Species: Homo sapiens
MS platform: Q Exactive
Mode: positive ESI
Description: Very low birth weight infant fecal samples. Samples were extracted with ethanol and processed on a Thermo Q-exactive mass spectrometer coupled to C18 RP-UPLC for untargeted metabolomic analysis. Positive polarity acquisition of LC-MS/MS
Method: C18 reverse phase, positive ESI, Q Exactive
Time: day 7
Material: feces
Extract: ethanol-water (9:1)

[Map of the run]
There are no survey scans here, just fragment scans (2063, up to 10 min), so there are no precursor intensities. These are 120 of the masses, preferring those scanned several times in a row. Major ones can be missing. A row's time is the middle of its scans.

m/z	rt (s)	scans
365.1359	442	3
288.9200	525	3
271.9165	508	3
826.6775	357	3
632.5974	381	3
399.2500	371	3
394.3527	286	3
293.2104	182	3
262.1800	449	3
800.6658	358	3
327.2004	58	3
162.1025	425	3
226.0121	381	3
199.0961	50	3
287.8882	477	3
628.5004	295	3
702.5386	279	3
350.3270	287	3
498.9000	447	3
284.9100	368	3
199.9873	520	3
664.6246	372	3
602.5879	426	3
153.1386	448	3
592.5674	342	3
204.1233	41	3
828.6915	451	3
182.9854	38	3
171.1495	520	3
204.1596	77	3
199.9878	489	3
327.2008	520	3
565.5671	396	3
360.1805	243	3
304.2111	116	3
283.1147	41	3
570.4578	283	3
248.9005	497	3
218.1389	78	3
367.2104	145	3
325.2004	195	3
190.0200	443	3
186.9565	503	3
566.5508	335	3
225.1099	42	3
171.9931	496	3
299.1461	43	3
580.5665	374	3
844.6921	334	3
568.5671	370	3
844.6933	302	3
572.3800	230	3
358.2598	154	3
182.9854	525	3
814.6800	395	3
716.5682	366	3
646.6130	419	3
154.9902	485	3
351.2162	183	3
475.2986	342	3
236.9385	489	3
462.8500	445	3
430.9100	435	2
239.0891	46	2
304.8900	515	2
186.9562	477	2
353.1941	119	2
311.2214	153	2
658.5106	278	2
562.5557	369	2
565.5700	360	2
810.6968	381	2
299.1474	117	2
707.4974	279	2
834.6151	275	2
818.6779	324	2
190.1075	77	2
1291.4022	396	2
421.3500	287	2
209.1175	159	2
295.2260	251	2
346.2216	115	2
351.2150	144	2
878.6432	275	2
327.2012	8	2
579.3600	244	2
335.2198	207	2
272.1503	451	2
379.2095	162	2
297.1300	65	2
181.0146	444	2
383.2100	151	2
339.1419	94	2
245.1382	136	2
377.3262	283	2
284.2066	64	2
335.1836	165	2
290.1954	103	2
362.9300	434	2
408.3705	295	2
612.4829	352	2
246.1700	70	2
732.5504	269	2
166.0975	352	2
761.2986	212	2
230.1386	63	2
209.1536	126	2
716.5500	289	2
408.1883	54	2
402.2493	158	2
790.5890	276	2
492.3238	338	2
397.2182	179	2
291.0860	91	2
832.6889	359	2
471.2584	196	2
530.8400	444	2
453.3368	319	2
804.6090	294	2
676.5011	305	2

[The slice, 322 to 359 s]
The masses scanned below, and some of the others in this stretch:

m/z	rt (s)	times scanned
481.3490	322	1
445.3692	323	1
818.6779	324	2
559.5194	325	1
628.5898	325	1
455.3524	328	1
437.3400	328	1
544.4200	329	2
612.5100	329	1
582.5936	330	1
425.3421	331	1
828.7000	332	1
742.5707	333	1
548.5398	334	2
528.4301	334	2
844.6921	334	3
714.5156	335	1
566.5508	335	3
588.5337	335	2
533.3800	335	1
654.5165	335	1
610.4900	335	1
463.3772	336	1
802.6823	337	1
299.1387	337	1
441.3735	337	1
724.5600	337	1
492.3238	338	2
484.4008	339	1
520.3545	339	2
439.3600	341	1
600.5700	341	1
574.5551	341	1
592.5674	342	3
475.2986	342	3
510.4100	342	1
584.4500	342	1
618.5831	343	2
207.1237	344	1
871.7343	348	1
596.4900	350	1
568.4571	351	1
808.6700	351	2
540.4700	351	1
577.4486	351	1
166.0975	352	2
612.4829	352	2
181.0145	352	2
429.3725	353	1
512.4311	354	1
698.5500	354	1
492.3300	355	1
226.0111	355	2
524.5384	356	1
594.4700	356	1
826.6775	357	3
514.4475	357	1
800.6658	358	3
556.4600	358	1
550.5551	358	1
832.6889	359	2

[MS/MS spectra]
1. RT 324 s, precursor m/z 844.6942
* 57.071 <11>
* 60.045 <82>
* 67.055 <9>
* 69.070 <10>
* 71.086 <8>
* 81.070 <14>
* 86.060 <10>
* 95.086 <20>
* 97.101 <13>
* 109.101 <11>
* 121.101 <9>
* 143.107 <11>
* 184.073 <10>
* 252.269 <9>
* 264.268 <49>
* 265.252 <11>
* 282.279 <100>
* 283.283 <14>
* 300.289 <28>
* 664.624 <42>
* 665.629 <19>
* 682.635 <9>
C48H94NO10+; most likely C48H93NO10 as [M+H]+. No structure assigned. Confidence 0.95.
Fragment ions:
  57.071 C4H9+
  60.045 C2H6NO+
  67.055 C5H7+
  69.070 C5H9+
  71.086 C5H11+
  81.070 C6H9+
  86.060 C4H8NO+
  95.086 C7H11+
  97.101 C7H13+
  109.101 C8H13+
  143.107 C8H15O2+
  252.269 C17H34N+
  264.268 C18H34N+
  265.252 C18H33O+
  282.279 C18H36NO+
  300.289 C18H38NO2+
  664.624 C42H82NO4+
  682.635 C42H84NO5+

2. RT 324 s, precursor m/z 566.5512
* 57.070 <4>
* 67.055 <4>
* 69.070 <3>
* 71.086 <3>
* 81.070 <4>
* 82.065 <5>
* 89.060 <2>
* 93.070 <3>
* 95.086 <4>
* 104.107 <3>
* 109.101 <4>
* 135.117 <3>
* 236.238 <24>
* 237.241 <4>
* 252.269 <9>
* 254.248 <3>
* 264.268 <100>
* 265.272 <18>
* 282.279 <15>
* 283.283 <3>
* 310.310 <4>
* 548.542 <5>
Lipid: Cer 18:1;O2/18:0 (C36H71NO3, [M+H]+). Double-bond positions are not determined.
Fragment ions:
  67.055 C5H7+
  81.070 C6H9+
  82.065 C5H8N+
  236.238 C16H30N+
  252.269 C17H34N+
  264.268 C18H34N+
  282.279 C18H36NO+
  310.310 C20H40NO+
  548.542 C36H70NO2+

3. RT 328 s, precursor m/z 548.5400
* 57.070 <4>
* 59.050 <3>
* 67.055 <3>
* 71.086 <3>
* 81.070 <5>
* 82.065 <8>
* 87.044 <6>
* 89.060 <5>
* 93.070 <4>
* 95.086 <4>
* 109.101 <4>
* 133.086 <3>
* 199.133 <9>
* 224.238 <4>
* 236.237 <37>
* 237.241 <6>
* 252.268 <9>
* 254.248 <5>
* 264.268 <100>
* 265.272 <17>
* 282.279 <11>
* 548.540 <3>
Appears at about the same time as scan 2, and the two masses fit one molecule, C36H71NO3, as [M+H]+ there and [M+H-H2O]+ here. Level 3: Cer 36:1;O2 | C36H71NO3 | [M+H-H2O]+.
Fragment ions:
  57.070 C4H9+
  81.070 C6H9+
  82.065 C5H8N+
  87.044 C4H7O2+
  95.086 C7H11+
  224.238 C15H30N+
  236.237 C16H30N+
  252.268 C17H34N+
  254.248 C16H32NO+
  264.268 C18H34N+
  282.279 C18H36NO+
  548.540 C36H70NO2+ (precursor)

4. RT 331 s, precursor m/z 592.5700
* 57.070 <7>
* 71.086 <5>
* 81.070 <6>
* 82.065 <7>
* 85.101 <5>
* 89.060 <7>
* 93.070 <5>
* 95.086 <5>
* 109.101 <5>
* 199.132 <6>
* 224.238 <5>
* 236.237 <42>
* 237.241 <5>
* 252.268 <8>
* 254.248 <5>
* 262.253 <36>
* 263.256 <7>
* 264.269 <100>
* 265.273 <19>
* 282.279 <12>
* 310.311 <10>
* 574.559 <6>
C38H74NO3+; most likely C38H73NO3 as [M+H]+. No structure assigned. Confidence 0.96.
Fragment ions:
  57.070 C4H9+
  71.086 C5H11+
  81.070 C6H9+
  82.065 C5H8N+
  85.101 C6H13+
  93.070 C7H9+
  95.086 C7H11+
  109.101 C8H13+
  199.132 C11H19O3+
  224.238 C15H30N+
  236.237 C16H30N+
  252.268 C17H34N+
  254.248 C16H32NO+
  262.253 C18H32N+
  264.269 C18H34N+
  282.279 C18H36NO+
  310.311 C20H40NO+
  574.559 C38H72NO2+

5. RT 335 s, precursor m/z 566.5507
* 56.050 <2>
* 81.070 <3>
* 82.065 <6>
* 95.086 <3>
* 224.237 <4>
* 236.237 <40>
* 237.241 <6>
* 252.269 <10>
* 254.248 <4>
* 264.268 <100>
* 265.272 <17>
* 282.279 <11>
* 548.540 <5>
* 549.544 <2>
Level 3: Cer 36:1;O2 | C36H71NO3 | [M+H]+.
Fragment ions:
  82.065 C5H8N+
  236.237 C16H30N+
  252.269 C17H34N+
  254.248 C16H32NO+
  264.268 C18H34N+
  282.279 C18H36NO+
  548.540 C36H70NO2+

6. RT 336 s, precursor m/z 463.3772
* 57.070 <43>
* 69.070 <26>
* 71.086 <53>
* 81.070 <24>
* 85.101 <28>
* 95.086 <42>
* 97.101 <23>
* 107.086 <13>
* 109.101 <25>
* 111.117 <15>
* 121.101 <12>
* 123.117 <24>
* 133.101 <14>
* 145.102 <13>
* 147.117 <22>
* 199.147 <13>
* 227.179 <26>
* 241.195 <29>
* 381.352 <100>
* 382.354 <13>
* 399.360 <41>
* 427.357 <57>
C29H51O4+; most likely C29H50O4 as [M+H]+. No structure assigned. Confidence 0.95.
Fragment ions:
  57.070 C4H9+
  69.070 C5H9+
  71.086 C5H11+
  81.070 C6H9+
  85.101 C6H13+
  95.086 C7H11+
  97.101 C7H13+
  107.086 C8H11+
  109.101 C8H13+
  111.117 C8H15+
  123.117 C9H15+
  133.101 C10H13+
  145.102 C11H13+
  147.117 C11H15+
  199.147 C15H19+
  227.179 C17H23+
  241.195 C18H25+
  381.352 C28H45+
  399.360 C28H47O+
  427.357 C29H47O2+
Structure candidates for C29H50O4 [M+H]+, most likely first:
  CCC(CCC(C)C1CCC2C3COC(=O)C4CC(O)C(O)CC4(C)C3CCC12C)C(C)C (6%)
  CC(C)C(C)C(C)CC(C)(O)C1=CCC2C3CC(O)C4(O)CC(O)CCC4(C)C3CCC12C (4%)
  not listed (90%)

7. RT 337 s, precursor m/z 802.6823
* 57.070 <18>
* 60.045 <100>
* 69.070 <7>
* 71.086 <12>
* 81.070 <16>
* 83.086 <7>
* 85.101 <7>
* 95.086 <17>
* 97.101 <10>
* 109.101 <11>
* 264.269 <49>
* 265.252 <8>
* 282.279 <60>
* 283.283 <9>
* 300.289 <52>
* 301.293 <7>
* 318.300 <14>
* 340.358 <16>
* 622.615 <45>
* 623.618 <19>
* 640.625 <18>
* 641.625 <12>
C46H92NO9+; most likely C46H91NO9 as [M+H]+. No structure assigned. Confidence 0.96. Likely class: Fatty Acyls.
Fragment ions:
  57.070 C4H9+
  60.045 C2H6NO+
  69.070 C5H9+
  71.086 C5H11+
  81.070 C6H9+
  83.086 C6H11+
  85.101 C6H13+
  95.086 C7H11+
  97.101 C7H13+
  109.101 C8H13+
  264.269 C18H34N+
  265.252 C18H33O+
  282.279 C18H36NO+
  300.289 C18H38NO2+
  318.300 C18H40NO3+
  340.358 C22H46NO+
  622.615 C40H80NO3+
  640.625 C40H82NO4+
  641.625 C44H81O2+

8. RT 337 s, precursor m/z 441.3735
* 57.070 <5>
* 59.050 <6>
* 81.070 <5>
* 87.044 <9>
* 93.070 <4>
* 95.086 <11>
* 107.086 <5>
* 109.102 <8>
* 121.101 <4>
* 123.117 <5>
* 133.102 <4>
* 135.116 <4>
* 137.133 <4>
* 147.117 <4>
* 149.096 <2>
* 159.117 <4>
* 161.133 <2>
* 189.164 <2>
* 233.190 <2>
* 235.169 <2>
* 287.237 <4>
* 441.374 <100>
C30H49O2+; most likely C30H48O2 as [M+H]+. No structure assigned. Confidence 0.91.
Fragment ions:
  57.070 C4H9+
  59.050 C3H7O+
  81.070 C6H9+
  87.044 C4H7O2+
  93.070 C7H9+
  95.086 C7H11+
  107.086 C8H11+
  109.102 C8H13+
  123.117 C9H15+
  133.102 C10H13+
  135.116 C10H15+
  137.133 C10H17+
  147.117 C11H15+
  149.096 C10H13O+
  159.117 C12H15+
  161.133 C12H17+
  189.164 C14H21+
  233.190 C16H25O+
  235.169 C15H23O2+
  287.237 C20H31O+
  441.374 C30H49O2+ (precursor)

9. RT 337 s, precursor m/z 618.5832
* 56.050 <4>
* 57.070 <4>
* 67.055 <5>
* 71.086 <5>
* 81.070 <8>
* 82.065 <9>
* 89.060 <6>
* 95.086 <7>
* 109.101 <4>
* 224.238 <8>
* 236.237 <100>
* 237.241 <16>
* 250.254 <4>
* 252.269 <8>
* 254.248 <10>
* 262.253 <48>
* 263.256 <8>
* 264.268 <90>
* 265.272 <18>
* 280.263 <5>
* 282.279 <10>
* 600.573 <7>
ceramide; Cer 40:3;O2; C40H75NO3; [M+H]+.
Fragment ions:
  57.070 C4H9+
  67.055 C5H7+
  71.086 C5H11+
  81.070 C6H9+
  82.065 C5H8N+
  95.086 C7H11+
  224.238 C15H30N+
  236.237 C16H30N+
  250.254 C17H32N+
  252.269 C17H34N+
  254.248 C16H32NO+
  262.253 C18H32N+
  264.268 C18H34N+
  280.263 C18H34NO+
  282.279 C18H36NO+
  600.573 C40H74NO2+

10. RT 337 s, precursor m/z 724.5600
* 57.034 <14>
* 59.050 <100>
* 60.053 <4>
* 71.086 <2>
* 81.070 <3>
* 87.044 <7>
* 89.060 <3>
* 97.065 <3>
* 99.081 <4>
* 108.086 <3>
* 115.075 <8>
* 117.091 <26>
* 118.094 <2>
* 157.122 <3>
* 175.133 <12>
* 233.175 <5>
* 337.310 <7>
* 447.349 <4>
Low-mass fragments fit 87.044 C4H7O2+, 59.050 C3H7O+, 57.034 C3H5O+. Formula candidates: C42H79NO6P+ 0.13.

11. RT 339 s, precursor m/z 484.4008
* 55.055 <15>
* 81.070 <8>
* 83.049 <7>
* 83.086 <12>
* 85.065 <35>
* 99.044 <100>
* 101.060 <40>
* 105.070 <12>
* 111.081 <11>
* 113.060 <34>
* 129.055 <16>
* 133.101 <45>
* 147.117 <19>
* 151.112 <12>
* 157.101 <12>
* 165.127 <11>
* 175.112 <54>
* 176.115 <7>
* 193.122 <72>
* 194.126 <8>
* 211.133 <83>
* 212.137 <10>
C28H54NO5+; most likely C28H50O5 as [M+NH4]+. No structure assigned. Confidence 0.96.
Fragment ions:
  55.055 C4H7+
  81.070 C6H9+
  83.049 C5H7O+
  83.086 C6H11+
  85.065 C5H9O+
  99.044 C5H7O2+
  101.060 C5H9O2+
  105.070 C8H9+
  111.081 C7H11O+
  113.060 C6H9O2+
  129.055 C6H9O3+
  133.101 C10H13+
  147.117 C11H15+
  151.112 C10H15O+
  157.101 C12H13+
  165.127 C11H17O+
  175.112 C12H15O+
  193.122 C12H17O2+
  211.133 C12H19O3+

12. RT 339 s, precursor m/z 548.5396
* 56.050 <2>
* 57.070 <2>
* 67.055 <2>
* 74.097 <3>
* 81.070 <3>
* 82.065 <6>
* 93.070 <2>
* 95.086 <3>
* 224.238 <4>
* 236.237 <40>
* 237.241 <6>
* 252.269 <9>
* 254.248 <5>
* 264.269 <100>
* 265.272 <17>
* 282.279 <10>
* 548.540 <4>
This mass peaks at the same time as that of scan 2, and together they fit one molecule, C36H71NO3, as [M+H]+ there and [M+H-H2O]+ here. The ion is then C36H70NO2+.
Fragment ions:
  82.065 C5H8N+
  236.237 C16H30N+
  252.269 C17H34N+
  254.248 C16H32NO+
  264.269 C18H34N+
  282.279 C18H36NO+
  548.540 C36H70NO2+ (precursor)

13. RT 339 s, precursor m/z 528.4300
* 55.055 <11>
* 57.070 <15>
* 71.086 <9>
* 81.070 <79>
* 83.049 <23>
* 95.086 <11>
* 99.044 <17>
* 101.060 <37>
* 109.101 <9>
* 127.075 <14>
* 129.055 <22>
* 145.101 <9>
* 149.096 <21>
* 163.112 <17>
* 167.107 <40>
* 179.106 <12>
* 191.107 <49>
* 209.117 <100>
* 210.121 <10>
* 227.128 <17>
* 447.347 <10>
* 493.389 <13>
C30H58NO6+; most likely C30H54O6 as [M+NH4]+. No structure assigned. Confidence 0.95.
Fragment ions:
  55.055 C4H7+
  57.070 C4H9+
  71.086 C5H11+
  81.070 C6H9+
  83.049 C5H7O+
  95.086 C7H11+
  99.044 C5H7O2+
  101.060 C5H9O2+
  109.101 C8H13+
  127.075 C7H11O2+
  129.055 C6H9O3+
  145.101 C11H13+
  149.096 C10H13O+
  163.112 C11H15O+
  167.107 C10H15O2+
  179.106 C11H15O2+
  191.107 C12H15O2+
  209.117 C12H17O3+
  227.128 C12H19O4+
  447.347 C28H47O4+
  493.389 C30H53O5+

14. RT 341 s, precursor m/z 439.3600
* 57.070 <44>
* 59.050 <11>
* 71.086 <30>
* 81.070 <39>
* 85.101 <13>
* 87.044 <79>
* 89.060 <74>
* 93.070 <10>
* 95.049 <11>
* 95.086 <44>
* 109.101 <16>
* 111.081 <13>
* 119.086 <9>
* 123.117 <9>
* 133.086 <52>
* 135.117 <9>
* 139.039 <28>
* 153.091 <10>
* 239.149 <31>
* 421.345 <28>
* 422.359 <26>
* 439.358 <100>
The ion is C30H47O2+. Confidence 1.00.
Fragment ions:
  57.070 C4H9+
  59.050 C3H7O+
  71.086 C5H11+
  81.070 C6H9+
  85.101 C6H13+
  87.044 C4H7O2+
  93.070 C7H9+
  95.049 C6H7O+
  95.086 C7H11+
  109.101 C8H13+
  111.081 C7H11O+
  119.086 C9H11+
  123.117 C9H15+
  135.117 C10H15+
  153.091 C9H13O2+
  421.345 C30H45O+
  439.358 C30H47O2+ (precursor)

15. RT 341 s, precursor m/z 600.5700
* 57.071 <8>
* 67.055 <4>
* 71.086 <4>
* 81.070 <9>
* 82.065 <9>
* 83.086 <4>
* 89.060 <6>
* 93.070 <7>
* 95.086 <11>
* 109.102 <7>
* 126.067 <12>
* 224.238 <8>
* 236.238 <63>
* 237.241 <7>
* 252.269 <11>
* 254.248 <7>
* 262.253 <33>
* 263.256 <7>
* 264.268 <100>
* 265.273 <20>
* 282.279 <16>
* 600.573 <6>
Comes out with scan 9, and the two masses fit one molecule, C40H75NO3, as [M+H]+ there and [M+H-H2O]+ here. Level 3: Cer 40:3;O2 | C40H75NO3 | [M+H-H2O]+. Only the total of carbons and double bonds is known.
Fragment ions:
  57.071 C4H9+
  81.070 C6H9+
  82.065 C5H8N+
  93.070 C7H9+
  95.086 C7H11+
  109.102 C8H13+
  224.238 C15H30N+
  236.238 C16H30N+
  252.269 C17H34N+
  254.248 C16H32NO+
  262.253 C18H32N+
  264.268 C18H34N+
  282.279 C18H36NO+
  600.573 C40H74NO2+ (precursor)

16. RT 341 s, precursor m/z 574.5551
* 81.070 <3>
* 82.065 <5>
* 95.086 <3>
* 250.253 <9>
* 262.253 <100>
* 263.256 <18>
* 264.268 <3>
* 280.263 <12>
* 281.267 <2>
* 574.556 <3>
Elutes with scan 4, and together they fit one molecule, C38H73NO3, as [M+H]+ there and [M+H-H2O]+ here. Likely the lipid Cer 38:2;O2 (C38H73NO3, [M+H-H2O]+). Confidence 0.72.
Fragment ions:
  82.065 C5H8N+
  250.253 C17H32N+
  262.253 C18H32N+
  280.263 C18H34NO+
  574.556 C38H72NO2+ (precursor)

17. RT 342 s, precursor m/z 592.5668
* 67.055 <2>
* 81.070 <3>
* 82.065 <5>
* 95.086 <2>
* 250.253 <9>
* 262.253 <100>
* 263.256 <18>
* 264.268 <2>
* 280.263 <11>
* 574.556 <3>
Elutes with scan 16, and together they fit one molecule, C38H73NO3, as [M+H-H2O]+ there and [M+H]+ here. So this ion is probably C38H74NO3+.
Fragment ions:
  82.065 C5H8N+
  250.253 C17H32N+
  262.253 C18H32N+
  280.263 C18H34NO+

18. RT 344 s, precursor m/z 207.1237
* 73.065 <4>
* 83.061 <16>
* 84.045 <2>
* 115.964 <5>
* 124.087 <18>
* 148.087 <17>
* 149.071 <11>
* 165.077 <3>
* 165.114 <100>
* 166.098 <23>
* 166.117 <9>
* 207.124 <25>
C10H15N4O+; most likely C10H14N4O as [M+H]+. No structure assigned. Confidence 0.80.
Fragment ions:
  73.065 C4H9O+
  83.061 C4H7N2+
  124.087 C6H10N3+
  148.087 C8H10N3+
  149.071 C8H9N2O+
  165.114 C8H13N4+
  166.098 C8H12N3O+
  207.124 C10H15N4O+ (precursor)

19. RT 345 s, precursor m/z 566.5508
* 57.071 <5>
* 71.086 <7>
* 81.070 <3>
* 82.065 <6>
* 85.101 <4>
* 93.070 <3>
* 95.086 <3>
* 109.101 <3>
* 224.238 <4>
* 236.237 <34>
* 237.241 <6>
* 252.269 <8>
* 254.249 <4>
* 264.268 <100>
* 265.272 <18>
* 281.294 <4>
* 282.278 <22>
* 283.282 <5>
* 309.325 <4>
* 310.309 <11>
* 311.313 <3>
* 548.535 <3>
Lipid: Cer 36:1;O2 (C36H71NO3, [M+H]+).
Fragment ions:
  57.071 C4H9+
  71.086 C5H11+
  82.065 C5H8N+
  236.237 C16H30N+
  252.269 C17H34N+
  264.268 C18H34N+
  282.278 C18H36NO+
  310.309 C20H40NO+

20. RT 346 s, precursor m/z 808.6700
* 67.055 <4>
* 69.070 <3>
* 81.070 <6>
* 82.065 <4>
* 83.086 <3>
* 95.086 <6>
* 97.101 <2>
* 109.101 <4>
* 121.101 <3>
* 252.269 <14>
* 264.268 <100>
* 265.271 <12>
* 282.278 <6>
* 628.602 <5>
Lipid: HexCer 18:1;O2/24:2 (C48H89NO8, [M+H]+). Double-bond positions are not determined.
Fragment ions:
  67.055 C5H7+
  81.070 C6H9+
  95.086 C7H11+
  252.269 C17H34N+
  264.268 C18H34N+
  282.278 C18H36NO+
  628.602 C42H78NO2+

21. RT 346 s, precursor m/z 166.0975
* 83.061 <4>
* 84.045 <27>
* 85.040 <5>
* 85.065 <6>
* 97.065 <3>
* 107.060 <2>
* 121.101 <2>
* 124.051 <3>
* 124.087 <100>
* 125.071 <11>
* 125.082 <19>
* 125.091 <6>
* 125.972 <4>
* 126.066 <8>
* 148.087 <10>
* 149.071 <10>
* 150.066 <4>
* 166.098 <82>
The ion is C8H12N3O+. Confidence 0.99.
Fragment ions:
  83.061 C4H7N2+
  84.045 C4H6NO+
  85.040 C3H5N2O+
  85.065 C5H9O+
  124.087 C6H10N3+
  125.071 C6H9N2O+
  126.066 C5H8N3O+
  148.087 C8H10N3+
  149.071 C8H9N2O+
  150.066 C7H8N3O+
  166.098 C8H12N3O+ (precursor)

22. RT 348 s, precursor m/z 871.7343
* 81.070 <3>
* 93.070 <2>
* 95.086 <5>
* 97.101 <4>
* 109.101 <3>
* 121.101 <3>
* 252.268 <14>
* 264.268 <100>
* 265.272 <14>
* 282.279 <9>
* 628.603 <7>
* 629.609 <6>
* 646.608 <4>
Ion formula probably C50H99N2O9+. Confidence 0.67.
Fragment ions:
  95.086 C7H11+
  252.268 C17H34N+
  264.268 C18H34N+
  282.279 C18H36NO+
  629.609 C39H81O5+

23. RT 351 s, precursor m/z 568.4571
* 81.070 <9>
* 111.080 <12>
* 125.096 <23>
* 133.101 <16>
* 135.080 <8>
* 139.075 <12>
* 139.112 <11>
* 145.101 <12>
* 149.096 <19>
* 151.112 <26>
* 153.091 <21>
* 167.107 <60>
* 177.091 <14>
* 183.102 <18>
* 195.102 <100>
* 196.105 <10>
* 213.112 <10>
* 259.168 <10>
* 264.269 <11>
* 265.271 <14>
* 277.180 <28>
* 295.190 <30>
C33H62NO6+; most likely C33H58O6 as [M+NH4]+. No structure assigned. Confidence 0.97.
Fragment ions:
  81.070 C6H9+
  111.080 C7H11O+
  125.096 C8H13O+
  133.101 C10H13+
  135.080 C9H11O+
  139.075 C8H11O2+
  139.112 C9H15O+
  145.101 C11H13+
  149.096 C10H13O+
  151.112 C10H15O+
  153.091 C9H13O2+
  167.107 C10H15O2+
  177.091 C11H13O2+
  183.102 C10H15O3+
  195.102 C11H15O3+
  213.112 C11H17O4+
  259.168 C17H23O2+
  264.269 C18H34N+
  277.180 C17H25O3+
  295.190 C17H27O4+

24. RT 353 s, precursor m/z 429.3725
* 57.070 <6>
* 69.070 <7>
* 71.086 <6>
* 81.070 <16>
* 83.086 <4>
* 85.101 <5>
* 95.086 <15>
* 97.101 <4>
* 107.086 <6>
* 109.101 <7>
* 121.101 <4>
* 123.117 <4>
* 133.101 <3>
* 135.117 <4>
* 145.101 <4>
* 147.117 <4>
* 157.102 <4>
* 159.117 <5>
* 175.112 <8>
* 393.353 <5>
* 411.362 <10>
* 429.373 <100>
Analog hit: cholestan-6-oxo-3,5-diol (LMST01010126) | CC(C)CCCC(C)C1CCC2C3CC(=O)C4(O)CC(O)CCC4(C)C3CCC12C | [M+H-H2O]+ | delta +28.0313 | +C2H4. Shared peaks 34, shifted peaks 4. Ion formula C29H49O2+. The scaffold is a hypothesis.
Fragment ions:
  57.070 C4H9+
  69.070 C5H9+
  71.086 C5H11+
  81.070 C6H9+
  83.086 C6H11+
  85.101 C6H13+
  95.086 C7H11+
  97.101 C7H13+
  107.086 C8H11+
  109.101 C8H13+
  123.117 C9H15+
  133.101 C10H13+
  135.117 C10H15+
  145.101 C11H13+
  147.117 C11H15+
  157.102 C12H13+
  159.117 C12H15+
  175.112 C12H15O+
  393.353 C29H45+
  411.362 C29H47O+
  429.373 C29H49O2+ (precursor)

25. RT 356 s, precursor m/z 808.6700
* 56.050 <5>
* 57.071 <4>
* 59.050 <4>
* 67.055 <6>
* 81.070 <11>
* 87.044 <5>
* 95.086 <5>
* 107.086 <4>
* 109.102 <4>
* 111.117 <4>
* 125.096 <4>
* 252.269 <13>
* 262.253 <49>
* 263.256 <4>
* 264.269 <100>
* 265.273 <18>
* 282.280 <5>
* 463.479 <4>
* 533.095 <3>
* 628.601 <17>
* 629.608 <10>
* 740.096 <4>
Fragments are those of a hexosylceramide. Mass fits HexCer 42:3;O2, C48H89NO8, as [M+H]+.
Fragment ions:
  56.050 C3H6N+
  59.050 C3H7O+
  67.055 C5H7+
  81.070 C6H9+
  87.044 C4H7O2+
  95.086 C7H11+
  109.102 C8H13+
  252.269 C17H34N+
  262.253 C18H32N+
  264.269 C18H34N+
  282.280 C18H36NO+
  628.601 C42H78NO2+
  629.608 C39H81O5+

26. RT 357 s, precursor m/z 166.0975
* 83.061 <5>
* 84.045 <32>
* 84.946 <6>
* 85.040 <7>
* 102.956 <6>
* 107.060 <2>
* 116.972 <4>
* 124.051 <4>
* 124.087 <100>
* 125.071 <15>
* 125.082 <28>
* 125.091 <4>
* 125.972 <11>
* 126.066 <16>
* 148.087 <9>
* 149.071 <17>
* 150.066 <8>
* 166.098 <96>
The ion is C8H12N3O+. Confidence 1.00.
Fragment ions:
  83.061 C4H7N2+
  84.045 C4H6NO+
  85.040 C3H5N2O+
  124.087 C6H10N3+
  125.071 C6H9N2O+
  126.066 C5H8N3O+
  148.087 C8H10N3+
  149.071 C8H9N2O+
  150.066 C7H8N3O+
  166.098 C8H12N3O+ (precursor)

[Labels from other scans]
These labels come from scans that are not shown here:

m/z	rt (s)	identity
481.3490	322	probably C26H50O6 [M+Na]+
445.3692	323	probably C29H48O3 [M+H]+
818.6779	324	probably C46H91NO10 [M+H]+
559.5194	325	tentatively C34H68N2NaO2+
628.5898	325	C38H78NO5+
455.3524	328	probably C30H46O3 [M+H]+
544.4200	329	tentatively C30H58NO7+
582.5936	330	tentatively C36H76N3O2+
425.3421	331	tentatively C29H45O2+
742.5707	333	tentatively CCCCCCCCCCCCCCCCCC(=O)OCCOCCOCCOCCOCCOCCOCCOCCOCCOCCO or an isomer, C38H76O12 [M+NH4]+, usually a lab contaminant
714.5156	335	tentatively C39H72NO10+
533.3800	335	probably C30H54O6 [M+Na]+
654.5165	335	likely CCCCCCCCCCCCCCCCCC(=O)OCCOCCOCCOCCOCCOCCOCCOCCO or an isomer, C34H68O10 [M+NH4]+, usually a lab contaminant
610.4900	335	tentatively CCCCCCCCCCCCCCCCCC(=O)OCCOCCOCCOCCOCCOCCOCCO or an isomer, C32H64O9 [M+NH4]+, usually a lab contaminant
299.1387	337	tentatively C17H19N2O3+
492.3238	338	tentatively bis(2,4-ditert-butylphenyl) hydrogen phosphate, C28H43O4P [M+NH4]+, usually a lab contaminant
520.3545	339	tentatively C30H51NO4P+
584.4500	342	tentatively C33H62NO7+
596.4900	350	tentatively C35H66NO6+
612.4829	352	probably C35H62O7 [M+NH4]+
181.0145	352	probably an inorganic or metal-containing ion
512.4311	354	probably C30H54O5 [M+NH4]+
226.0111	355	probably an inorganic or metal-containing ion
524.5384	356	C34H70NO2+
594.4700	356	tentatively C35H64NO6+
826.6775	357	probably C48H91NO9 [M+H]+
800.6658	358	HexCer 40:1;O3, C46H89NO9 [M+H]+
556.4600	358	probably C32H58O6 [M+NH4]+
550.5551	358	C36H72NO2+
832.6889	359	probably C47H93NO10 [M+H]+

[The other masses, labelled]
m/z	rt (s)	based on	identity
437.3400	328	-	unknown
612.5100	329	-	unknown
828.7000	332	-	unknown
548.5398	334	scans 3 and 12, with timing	probably [M+H-H2O]+ of the molecule that gives 566.5508 (Cer 18:1;O2/18:0)
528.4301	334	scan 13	probably C30H54O6 [M+NH4]+
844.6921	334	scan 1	probably C48H93NO10 [M+H]+
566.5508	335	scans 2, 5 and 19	Cer 18:1;O2/18:0, C36H71NO3 [M+H]+
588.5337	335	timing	probably [M+Na]+ of the molecule that gives 566.5508 (Cer 18:1;O2/18:0)
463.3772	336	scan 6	probably C29H50O4 [M+H]+
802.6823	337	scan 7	probably C46H91NO9 [M+H]+
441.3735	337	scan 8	probably C30H48O2 [M+H]+
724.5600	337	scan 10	unknown
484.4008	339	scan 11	probably C28H50O5 [M+NH4]+
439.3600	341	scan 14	C30H47O2+
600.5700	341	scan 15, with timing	probably [M+H-H2O]+ of the molecule that gives 618.5831 (Cer 40:3;O2)
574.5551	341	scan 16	likely Cer 38:2;O2, C38H73NO3 [M+H-H2O]+
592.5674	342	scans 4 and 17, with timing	probably [M+H]+ of the molecule that gives 574.5551 (likely Cer 38:2;O2)
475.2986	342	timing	probably [M+H]+ of the molecule that gives 492.3238 (C28H43O4P), usually a lab contaminant
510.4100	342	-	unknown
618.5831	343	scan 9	Cer 40:3;O2, C40H75NO3 [M+H]+
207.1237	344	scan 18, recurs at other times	probably C10H14N4O [M+H]+ (perhaps background, or a peak's tail)
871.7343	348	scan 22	tentatively C50H99N2O9+
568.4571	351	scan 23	probably C33H58O6 [M+NH4]+
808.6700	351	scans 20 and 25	HexCer 18:1;O2/24:2, C48H89NO8 [M+H]+
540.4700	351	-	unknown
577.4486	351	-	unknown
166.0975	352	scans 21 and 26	C8H12N3O+
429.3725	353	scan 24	C29H49O2+
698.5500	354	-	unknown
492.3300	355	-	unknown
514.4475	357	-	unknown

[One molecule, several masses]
- At 335 s, 3 masses probably come from one molecule, Cer 18:1;O2/18:0 (C36H71NO3): 566.5508 [M+H]+, 588.5337 [M+Na]+ and 548.5398 [M+H-H2O]+.
- At 338 s, 2 masses probably come from one molecule, tentatively bis(2,4-ditert-butylphenyl) hydrogen phosphate (C28H43O4P), usually a lab contaminant: 492.3238 [M+NH4]+ and 475.2986 [M+H]+.
- At 341 s, 2 masses probably come from one molecule, likely Cer 38:2;O2 (C38H73NO3): 574.5551 [M+H-H2O]+ and 592.5674 [M+H]+.
- At 343 s, 2 masses probably come from one molecule, Cer 40:3;O2 (C40H75NO3): 618.5831 [M+H]+ and 600.5700 [M+H-H2O]+.